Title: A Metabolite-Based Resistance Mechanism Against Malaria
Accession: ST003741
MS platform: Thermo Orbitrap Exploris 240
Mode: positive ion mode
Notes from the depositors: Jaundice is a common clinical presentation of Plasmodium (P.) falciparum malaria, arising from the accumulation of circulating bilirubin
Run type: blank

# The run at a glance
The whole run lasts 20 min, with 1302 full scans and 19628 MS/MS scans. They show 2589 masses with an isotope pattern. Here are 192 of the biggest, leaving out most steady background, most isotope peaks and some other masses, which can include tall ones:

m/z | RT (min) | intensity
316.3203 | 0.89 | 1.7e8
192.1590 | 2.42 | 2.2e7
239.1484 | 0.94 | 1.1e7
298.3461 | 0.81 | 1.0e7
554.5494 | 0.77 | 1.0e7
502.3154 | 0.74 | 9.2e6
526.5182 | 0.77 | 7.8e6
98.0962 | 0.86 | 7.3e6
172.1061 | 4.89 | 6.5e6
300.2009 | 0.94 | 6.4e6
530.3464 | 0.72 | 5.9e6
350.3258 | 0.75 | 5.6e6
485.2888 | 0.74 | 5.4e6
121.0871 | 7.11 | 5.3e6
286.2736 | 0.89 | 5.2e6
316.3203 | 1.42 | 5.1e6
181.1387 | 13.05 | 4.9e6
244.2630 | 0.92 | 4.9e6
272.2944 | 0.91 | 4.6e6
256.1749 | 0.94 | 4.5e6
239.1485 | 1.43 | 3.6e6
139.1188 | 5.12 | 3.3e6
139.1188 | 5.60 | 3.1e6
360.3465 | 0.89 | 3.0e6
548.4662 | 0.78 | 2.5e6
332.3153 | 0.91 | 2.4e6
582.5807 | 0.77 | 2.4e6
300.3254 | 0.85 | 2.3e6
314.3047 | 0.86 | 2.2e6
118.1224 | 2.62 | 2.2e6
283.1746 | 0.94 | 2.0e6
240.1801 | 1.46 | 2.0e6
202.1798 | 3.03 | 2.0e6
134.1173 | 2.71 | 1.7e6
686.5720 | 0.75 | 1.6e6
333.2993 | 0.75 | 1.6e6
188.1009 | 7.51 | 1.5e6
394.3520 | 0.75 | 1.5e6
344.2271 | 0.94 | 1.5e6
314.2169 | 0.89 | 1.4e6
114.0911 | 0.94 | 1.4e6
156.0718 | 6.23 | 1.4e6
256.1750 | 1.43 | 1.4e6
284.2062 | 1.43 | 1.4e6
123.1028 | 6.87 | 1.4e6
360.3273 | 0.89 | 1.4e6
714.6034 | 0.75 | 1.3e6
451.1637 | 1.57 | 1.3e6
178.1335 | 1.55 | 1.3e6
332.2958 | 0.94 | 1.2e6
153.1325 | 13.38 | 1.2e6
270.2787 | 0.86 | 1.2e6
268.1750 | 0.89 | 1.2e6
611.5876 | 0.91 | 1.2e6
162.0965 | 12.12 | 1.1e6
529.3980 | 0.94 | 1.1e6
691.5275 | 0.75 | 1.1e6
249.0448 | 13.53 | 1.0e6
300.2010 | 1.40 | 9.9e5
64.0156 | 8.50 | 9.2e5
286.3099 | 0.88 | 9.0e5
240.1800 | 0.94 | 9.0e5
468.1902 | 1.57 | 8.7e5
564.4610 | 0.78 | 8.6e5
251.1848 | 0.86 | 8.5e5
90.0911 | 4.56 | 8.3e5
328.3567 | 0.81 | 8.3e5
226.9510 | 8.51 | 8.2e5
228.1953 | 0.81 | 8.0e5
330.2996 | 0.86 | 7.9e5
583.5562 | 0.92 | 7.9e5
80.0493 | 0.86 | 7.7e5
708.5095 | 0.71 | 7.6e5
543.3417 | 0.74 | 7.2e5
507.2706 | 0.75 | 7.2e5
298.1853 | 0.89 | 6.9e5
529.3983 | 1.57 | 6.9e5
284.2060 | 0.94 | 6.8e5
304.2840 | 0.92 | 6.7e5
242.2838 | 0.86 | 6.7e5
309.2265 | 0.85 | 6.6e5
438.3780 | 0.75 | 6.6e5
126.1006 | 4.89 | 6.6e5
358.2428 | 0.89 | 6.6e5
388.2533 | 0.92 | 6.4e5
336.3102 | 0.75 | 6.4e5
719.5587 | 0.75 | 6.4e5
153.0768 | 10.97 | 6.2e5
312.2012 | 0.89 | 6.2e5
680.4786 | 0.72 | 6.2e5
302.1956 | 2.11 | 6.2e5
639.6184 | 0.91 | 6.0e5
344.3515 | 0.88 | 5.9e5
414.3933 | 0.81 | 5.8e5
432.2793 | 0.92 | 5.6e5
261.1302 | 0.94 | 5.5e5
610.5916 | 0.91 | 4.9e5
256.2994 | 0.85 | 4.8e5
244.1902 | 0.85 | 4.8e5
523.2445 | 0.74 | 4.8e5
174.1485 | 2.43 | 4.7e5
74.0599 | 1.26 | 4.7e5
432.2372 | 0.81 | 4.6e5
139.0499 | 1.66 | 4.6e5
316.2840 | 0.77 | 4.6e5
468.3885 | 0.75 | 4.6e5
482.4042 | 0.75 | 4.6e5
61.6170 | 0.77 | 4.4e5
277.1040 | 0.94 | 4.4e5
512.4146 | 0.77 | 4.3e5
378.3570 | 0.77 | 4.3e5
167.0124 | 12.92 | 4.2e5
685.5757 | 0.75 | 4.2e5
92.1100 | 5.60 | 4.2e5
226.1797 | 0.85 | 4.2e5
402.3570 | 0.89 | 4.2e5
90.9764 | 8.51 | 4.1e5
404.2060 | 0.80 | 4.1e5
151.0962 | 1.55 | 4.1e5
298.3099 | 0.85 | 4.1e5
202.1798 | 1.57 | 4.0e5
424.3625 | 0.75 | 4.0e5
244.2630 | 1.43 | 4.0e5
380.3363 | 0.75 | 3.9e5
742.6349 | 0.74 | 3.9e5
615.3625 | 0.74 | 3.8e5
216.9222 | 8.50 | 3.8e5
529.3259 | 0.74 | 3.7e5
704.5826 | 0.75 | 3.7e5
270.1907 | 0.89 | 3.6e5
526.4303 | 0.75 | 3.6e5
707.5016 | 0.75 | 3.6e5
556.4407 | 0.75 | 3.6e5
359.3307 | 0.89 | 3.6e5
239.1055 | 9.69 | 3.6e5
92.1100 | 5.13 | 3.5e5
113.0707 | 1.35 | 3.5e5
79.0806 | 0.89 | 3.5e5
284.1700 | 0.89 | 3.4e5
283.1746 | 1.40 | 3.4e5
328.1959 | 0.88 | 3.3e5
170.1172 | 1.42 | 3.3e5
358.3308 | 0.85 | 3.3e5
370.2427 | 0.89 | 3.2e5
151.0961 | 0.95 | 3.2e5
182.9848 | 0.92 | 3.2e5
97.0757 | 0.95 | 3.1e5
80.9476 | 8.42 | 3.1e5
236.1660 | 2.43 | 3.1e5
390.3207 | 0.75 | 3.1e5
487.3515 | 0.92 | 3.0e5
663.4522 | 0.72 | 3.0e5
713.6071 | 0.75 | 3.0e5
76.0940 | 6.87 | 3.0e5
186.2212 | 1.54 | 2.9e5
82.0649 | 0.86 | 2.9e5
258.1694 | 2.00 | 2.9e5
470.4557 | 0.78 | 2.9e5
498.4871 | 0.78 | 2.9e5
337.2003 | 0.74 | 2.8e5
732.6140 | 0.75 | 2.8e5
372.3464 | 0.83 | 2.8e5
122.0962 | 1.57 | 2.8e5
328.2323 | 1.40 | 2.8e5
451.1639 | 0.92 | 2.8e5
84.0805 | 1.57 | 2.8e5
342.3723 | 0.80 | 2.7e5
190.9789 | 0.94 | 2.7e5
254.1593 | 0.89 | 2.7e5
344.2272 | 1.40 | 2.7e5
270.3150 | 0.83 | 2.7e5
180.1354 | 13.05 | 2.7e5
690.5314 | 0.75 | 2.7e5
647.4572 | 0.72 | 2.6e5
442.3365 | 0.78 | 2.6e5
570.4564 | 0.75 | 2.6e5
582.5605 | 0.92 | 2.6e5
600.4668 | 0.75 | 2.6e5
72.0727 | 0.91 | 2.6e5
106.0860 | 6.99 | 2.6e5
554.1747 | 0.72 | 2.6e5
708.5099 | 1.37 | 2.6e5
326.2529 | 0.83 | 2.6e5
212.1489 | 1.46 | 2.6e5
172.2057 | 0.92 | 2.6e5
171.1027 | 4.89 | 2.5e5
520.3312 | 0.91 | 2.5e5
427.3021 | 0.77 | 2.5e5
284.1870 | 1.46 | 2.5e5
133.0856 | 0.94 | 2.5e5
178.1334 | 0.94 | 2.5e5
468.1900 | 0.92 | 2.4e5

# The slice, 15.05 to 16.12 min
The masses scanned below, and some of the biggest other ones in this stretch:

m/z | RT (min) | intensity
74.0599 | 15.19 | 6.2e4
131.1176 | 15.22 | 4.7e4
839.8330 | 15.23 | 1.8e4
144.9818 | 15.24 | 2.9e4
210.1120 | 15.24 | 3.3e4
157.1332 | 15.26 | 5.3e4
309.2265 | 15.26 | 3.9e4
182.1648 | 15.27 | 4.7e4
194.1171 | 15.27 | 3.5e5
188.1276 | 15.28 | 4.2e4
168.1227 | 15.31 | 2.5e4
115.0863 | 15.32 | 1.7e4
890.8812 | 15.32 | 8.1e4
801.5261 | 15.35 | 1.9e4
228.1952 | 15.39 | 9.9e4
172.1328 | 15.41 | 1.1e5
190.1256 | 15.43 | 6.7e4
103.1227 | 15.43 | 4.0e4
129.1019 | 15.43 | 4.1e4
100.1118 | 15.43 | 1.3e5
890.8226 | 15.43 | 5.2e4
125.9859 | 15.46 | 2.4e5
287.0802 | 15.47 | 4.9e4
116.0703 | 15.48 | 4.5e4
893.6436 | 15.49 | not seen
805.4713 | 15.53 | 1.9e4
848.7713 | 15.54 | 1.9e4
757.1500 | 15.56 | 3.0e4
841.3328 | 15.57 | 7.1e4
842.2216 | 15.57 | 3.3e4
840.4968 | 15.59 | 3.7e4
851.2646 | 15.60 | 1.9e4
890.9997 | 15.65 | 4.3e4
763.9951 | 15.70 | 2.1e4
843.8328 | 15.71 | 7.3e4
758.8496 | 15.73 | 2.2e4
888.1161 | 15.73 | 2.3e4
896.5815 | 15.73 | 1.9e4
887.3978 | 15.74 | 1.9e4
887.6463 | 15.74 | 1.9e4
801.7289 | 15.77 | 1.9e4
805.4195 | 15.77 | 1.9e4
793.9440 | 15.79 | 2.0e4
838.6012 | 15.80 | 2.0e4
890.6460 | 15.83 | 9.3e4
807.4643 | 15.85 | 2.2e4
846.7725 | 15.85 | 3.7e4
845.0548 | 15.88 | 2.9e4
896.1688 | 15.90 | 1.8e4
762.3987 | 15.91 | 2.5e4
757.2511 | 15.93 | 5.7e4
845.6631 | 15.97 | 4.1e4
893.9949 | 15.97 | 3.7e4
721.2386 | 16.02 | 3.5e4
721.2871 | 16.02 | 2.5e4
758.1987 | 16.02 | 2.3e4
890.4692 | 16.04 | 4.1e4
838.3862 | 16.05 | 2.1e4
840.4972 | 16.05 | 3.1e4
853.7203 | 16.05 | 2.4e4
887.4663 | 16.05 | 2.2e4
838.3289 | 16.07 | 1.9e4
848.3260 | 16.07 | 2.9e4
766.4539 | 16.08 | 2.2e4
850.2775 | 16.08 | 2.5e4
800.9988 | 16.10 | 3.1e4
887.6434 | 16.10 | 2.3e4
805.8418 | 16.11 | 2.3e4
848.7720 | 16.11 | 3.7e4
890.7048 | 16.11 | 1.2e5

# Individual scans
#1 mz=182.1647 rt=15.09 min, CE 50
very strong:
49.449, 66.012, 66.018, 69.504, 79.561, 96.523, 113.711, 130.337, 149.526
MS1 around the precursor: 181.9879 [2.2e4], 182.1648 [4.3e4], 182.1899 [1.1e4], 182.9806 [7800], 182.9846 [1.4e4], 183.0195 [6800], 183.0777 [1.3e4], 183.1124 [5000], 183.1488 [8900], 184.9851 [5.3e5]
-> Tentative composition C10H20N3+. This scan alone may not settle the call. Some main peaks are unassigned, so the spectrum may be mixed. The spectrum may be mixed.

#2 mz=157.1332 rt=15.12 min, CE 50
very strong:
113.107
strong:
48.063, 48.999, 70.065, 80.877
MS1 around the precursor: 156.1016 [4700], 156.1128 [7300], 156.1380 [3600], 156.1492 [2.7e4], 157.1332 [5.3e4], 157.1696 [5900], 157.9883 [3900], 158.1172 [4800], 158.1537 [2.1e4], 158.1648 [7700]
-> Likely formula C8H16N2O ([M+H]+, ion C8H17N2O+).
Peak formulas, by exact mass:
113.107: C6H13N2+
70.065: C4H8N+

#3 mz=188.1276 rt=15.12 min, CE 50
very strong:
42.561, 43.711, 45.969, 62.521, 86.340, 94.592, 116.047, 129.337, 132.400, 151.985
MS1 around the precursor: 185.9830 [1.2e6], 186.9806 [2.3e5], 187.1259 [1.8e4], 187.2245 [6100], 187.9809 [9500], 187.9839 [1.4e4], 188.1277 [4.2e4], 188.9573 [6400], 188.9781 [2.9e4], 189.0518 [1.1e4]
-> Tentative composition C9H18NO3+. Some main peaks are unassigned, so the spectrum may be mixed.

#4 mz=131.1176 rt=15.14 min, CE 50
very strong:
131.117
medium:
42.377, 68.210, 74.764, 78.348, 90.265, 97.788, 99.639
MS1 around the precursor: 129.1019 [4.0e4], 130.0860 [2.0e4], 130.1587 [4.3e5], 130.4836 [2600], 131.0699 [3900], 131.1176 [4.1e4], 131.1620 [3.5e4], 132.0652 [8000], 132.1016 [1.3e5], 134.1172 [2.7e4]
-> Ion formula C6H15N2O+; adduct and structure open. This scan alone may not settle the call.

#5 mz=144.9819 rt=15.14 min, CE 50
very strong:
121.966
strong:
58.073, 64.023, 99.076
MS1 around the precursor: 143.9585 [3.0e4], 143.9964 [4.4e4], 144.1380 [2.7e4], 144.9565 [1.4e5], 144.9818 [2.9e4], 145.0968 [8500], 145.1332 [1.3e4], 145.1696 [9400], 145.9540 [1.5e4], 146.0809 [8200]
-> Reads as inorganic or metal-containing ion. This scan alone may not settle the call. The spectrum may be mixed.

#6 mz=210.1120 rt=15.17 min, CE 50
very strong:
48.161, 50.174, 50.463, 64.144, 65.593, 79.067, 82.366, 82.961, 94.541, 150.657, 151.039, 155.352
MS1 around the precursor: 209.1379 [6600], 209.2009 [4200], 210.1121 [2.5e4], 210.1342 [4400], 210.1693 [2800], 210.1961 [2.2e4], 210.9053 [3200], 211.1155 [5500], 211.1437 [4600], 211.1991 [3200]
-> Tentative composition C11H16NO3+. Some main peaks are unassigned, so the spectrum may be mixed. The spectrum may be mixed.

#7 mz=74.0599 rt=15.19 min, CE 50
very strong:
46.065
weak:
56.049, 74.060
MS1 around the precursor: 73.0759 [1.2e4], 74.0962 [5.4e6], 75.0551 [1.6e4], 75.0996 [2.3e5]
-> Tentatively Dimethylformamide, CN(C)C=O (C3H7NO, [M+H]+). The spectrum may be mixed.
Chance of each structure for C3H7NO [M+H]+:
Dimethylformamide, CN(C)C=O, p=0.53
N-Methylacetamide, CNC(C)=O, p=0.13
Aminoacetone, CC(=O)CN, p=0.04
Propanamide, CCC(N)=O, p=0.03
something else, p=0.27
Peak formulas, by exact mass:
74.060: C3H8NO+ precursor
56.049: C3H6N+
46.065: C2H8N+

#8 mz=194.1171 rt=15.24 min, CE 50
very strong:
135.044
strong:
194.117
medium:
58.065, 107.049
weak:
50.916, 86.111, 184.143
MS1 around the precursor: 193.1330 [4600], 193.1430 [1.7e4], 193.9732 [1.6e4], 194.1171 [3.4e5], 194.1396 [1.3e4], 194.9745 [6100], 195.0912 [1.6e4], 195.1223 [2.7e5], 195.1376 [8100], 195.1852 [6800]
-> Neutral losses: C3H9N to 135.044.

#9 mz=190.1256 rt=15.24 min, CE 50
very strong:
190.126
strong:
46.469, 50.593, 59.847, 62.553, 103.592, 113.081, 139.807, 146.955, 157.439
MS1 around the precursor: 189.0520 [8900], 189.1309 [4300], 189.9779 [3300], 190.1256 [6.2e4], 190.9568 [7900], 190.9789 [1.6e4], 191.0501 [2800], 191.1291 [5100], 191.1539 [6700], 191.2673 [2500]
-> Ion formula C9H20NOS+; adduct and structure open. This scan alone may not settle the call. Some main peaks are unassigned, so the spectrum may be mixed.

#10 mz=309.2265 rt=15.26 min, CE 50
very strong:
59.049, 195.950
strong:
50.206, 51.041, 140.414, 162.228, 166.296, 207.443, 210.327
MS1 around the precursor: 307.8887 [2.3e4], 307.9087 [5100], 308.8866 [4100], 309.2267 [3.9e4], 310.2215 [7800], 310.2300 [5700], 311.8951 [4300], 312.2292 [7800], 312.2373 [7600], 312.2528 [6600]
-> Tentative composition C15H33O6+. Some main peaks are unassigned, so the spectrum may be mixed.

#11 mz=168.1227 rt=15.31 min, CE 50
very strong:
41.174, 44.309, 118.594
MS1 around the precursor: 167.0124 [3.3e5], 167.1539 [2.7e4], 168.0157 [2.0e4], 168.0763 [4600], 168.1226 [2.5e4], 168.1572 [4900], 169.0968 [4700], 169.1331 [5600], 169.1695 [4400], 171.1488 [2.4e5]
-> Ion formula C6H18NO4+; adduct and structure open. This ion alone may not settle the call. Some main peaks are unassigned, so the spectrum may be mixed. The spectrum may be mixed.

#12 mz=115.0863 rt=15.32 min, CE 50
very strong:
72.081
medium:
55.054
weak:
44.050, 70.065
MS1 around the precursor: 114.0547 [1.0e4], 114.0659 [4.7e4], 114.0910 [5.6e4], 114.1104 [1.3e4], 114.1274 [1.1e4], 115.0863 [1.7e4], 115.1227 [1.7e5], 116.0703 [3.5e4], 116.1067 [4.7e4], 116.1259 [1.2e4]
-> Likely formula C5H10N2O ([M+H]+, ion C5H11N2O+). The spectrum may be mixed.
Peak formulas, by exact mass:
72.081: C4H10N+
70.065: C4H8N+
55.054: C4H7+
44.050: C2H6N+

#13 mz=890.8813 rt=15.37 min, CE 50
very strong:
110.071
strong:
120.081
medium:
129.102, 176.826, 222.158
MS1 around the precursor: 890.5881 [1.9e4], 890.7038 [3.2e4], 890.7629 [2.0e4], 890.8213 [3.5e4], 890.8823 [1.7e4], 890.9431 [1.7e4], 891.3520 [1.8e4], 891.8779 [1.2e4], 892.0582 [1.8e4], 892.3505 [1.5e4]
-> Not annotated. The spectrum may be mixed.

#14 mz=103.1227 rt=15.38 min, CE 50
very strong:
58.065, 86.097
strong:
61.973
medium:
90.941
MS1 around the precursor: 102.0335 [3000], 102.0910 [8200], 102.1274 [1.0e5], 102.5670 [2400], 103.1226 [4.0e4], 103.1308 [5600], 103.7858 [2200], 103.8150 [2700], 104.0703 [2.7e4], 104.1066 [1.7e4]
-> Likely formula C5H14N2 ([M+H]+, ion C5H15N2+). Class: Organonitrogen compounds.
Chance of each structure for C5H14N2 [M+H]+:
Dimethylaminopropylamine, CN(C)CCCN, p=0.25
Cadaverine, NCCCCCN, p=0.05
something else, p=0.70
Peak formulas, by exact mass:
86.097: C5H12N+
58.065: C3H8N+

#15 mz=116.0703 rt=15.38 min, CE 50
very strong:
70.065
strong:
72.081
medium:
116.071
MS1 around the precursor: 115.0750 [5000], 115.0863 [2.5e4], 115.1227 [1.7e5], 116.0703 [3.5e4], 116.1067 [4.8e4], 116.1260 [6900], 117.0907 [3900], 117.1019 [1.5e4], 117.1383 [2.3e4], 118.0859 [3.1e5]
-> C5H9NO2, seen as [M+H]+; assigned to Proline, O=C(O)C1CCCN1. Class: Carboxylic acids and derivatives.
Chance of each structure for C5H9NO2 [M+H]+:
Proline, O=C(O)C1CCCN1, p=0.96
something else, p=0.04
Peak formulas, by exact mass:
116.071: C5H10NO2+ precursor
72.081: C4H10N+
70.065: C4H8N+ pyrrolinium (proline/pyrrolidine immonium)

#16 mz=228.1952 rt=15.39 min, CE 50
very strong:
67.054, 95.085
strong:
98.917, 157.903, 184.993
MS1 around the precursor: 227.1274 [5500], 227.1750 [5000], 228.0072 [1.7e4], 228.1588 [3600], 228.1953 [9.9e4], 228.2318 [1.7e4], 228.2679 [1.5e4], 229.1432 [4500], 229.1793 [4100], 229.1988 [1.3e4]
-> Ion formula C13H26NO2+; adduct and structure open.
Peak formulas, by exact mass:
95.085: C7H11+
67.054: C5H7+

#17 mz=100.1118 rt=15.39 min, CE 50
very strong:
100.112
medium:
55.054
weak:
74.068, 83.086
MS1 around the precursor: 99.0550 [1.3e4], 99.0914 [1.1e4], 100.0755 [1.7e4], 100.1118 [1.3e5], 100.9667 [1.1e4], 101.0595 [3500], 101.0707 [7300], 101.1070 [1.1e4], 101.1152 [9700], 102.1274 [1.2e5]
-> Ion formula C6H14N+; adduct and structure open.
Peak formulas, by exact mass:
100.112: C6H14N+ precursor
83.086: C6H11+
55.054: C4H7+

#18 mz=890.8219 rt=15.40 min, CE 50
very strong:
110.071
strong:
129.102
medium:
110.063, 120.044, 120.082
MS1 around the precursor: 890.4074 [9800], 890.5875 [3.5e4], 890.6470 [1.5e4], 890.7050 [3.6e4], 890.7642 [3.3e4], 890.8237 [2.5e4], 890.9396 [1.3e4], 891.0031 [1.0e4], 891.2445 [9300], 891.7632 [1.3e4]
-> Unassigned. The spectrum may be mixed.

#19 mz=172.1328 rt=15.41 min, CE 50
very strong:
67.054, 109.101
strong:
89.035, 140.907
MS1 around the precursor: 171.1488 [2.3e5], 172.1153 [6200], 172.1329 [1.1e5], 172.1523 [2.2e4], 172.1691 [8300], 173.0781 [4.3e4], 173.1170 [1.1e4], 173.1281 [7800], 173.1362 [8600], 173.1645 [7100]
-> Ion formula C9H18NO2+; adduct and structure open.
Peak formulas, by exact mass:
109.101: C8H13+
67.054: C5H7+

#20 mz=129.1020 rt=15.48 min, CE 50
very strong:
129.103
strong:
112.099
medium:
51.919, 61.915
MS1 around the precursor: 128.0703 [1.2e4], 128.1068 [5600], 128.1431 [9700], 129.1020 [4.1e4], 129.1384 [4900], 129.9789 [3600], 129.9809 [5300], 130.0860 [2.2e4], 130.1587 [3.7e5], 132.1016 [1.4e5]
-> Ion formula C6H13N2O+; adduct and structure open.

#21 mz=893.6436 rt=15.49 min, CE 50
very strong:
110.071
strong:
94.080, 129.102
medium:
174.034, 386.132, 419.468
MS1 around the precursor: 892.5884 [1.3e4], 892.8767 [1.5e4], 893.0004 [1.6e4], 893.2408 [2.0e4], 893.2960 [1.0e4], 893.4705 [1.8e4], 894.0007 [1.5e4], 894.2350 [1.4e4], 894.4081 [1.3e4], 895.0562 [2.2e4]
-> No annotation.

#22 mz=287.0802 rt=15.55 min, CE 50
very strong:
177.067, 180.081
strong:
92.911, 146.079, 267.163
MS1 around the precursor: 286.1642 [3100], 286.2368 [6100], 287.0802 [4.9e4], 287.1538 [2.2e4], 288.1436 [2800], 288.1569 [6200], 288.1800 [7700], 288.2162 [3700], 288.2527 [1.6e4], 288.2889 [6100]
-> Tentative composition C9H21O6P2+. This scan alone may not settle the call.

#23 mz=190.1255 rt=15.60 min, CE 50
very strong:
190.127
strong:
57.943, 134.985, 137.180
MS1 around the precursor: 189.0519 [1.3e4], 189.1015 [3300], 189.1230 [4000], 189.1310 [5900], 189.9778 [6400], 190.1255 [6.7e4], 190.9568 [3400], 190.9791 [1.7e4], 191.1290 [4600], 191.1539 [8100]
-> Ion formula C9H20NOS+; adduct and structure open. This scan alone may not settle the call. Some main peaks are unassigned, so the spectrum may be mixed.

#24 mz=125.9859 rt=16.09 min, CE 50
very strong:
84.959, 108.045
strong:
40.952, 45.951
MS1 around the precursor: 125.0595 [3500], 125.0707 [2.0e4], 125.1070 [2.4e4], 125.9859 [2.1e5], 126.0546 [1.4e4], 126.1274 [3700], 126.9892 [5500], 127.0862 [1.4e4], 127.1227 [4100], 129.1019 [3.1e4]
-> Reads as inorganic or metal-containing ion.

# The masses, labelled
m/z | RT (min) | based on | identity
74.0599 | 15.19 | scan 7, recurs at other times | tentatively Dimethylformamide, C3H7NO [M+H]+ (the spectrum may be mixed), usually a lab contaminant (perhaps background, or a peak's tail)
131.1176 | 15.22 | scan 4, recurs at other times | probably C6H15N2O+ (perhaps background, or a peak's tail)
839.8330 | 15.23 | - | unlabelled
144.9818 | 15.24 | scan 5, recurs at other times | probably an inorganic or metal-containing ion (perhaps background, or a peak's tail)
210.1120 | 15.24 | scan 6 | tentatively C11H16NO3+ (the spectrum may be mixed)
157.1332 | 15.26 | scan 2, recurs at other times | probably C8H16N2O [M+H]+ (perhaps background, or a peak's tail)
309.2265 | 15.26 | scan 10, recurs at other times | tentatively C15H33O6+ (the spectrum may be mixed) (perhaps background, or a peak's tail)
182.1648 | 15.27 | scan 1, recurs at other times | tentatively C10H20N3+ (the spectrum may be mixed) (perhaps background, or a peak's tail)
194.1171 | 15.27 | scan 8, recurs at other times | unlabelled (perhaps background, or a peak's tail)
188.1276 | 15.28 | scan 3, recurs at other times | tentatively C9H18NO3+ (the spectrum may be mixed) (perhaps background, or a peak's tail)
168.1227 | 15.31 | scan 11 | probably C6H18NO4+ (the spectrum may be mixed)
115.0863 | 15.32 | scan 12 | probably C5H10N2O [M+H]+ (the spectrum may be mixed)
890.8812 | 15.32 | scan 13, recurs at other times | unlabelled (perhaps background, or a peak's tail)
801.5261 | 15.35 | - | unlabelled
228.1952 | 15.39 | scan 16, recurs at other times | C13H26NO2+ (perhaps background, or a peak's tail)
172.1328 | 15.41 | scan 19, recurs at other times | C9H18NO2+ (perhaps background, or a peak's tail)
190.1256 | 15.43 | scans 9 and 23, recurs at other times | probably C9H20NOS+ (the spectrum may be mixed) (perhaps background, or a peak's tail)
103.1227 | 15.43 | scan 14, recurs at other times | probably C5H14N2 [M+H]+ (perhaps background, or a peak's tail)
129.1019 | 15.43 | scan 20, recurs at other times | C6H13N2O+ (perhaps background, or a peak's tail)
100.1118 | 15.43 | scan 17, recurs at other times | C6H14N+ (perhaps background, or a peak's tail)
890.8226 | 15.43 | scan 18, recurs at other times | unlabelled (perhaps background, or a peak's tail)
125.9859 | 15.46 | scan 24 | probably an inorganic or metal-containing ion
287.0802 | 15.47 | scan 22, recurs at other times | tentatively C9H21O6P2+ (perhaps background, or a peak's tail)
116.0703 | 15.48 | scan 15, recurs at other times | Proline, C5H9NO2 [M+H]+ (perhaps background, or a peak's tail)
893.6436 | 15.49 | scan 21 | unlabelled
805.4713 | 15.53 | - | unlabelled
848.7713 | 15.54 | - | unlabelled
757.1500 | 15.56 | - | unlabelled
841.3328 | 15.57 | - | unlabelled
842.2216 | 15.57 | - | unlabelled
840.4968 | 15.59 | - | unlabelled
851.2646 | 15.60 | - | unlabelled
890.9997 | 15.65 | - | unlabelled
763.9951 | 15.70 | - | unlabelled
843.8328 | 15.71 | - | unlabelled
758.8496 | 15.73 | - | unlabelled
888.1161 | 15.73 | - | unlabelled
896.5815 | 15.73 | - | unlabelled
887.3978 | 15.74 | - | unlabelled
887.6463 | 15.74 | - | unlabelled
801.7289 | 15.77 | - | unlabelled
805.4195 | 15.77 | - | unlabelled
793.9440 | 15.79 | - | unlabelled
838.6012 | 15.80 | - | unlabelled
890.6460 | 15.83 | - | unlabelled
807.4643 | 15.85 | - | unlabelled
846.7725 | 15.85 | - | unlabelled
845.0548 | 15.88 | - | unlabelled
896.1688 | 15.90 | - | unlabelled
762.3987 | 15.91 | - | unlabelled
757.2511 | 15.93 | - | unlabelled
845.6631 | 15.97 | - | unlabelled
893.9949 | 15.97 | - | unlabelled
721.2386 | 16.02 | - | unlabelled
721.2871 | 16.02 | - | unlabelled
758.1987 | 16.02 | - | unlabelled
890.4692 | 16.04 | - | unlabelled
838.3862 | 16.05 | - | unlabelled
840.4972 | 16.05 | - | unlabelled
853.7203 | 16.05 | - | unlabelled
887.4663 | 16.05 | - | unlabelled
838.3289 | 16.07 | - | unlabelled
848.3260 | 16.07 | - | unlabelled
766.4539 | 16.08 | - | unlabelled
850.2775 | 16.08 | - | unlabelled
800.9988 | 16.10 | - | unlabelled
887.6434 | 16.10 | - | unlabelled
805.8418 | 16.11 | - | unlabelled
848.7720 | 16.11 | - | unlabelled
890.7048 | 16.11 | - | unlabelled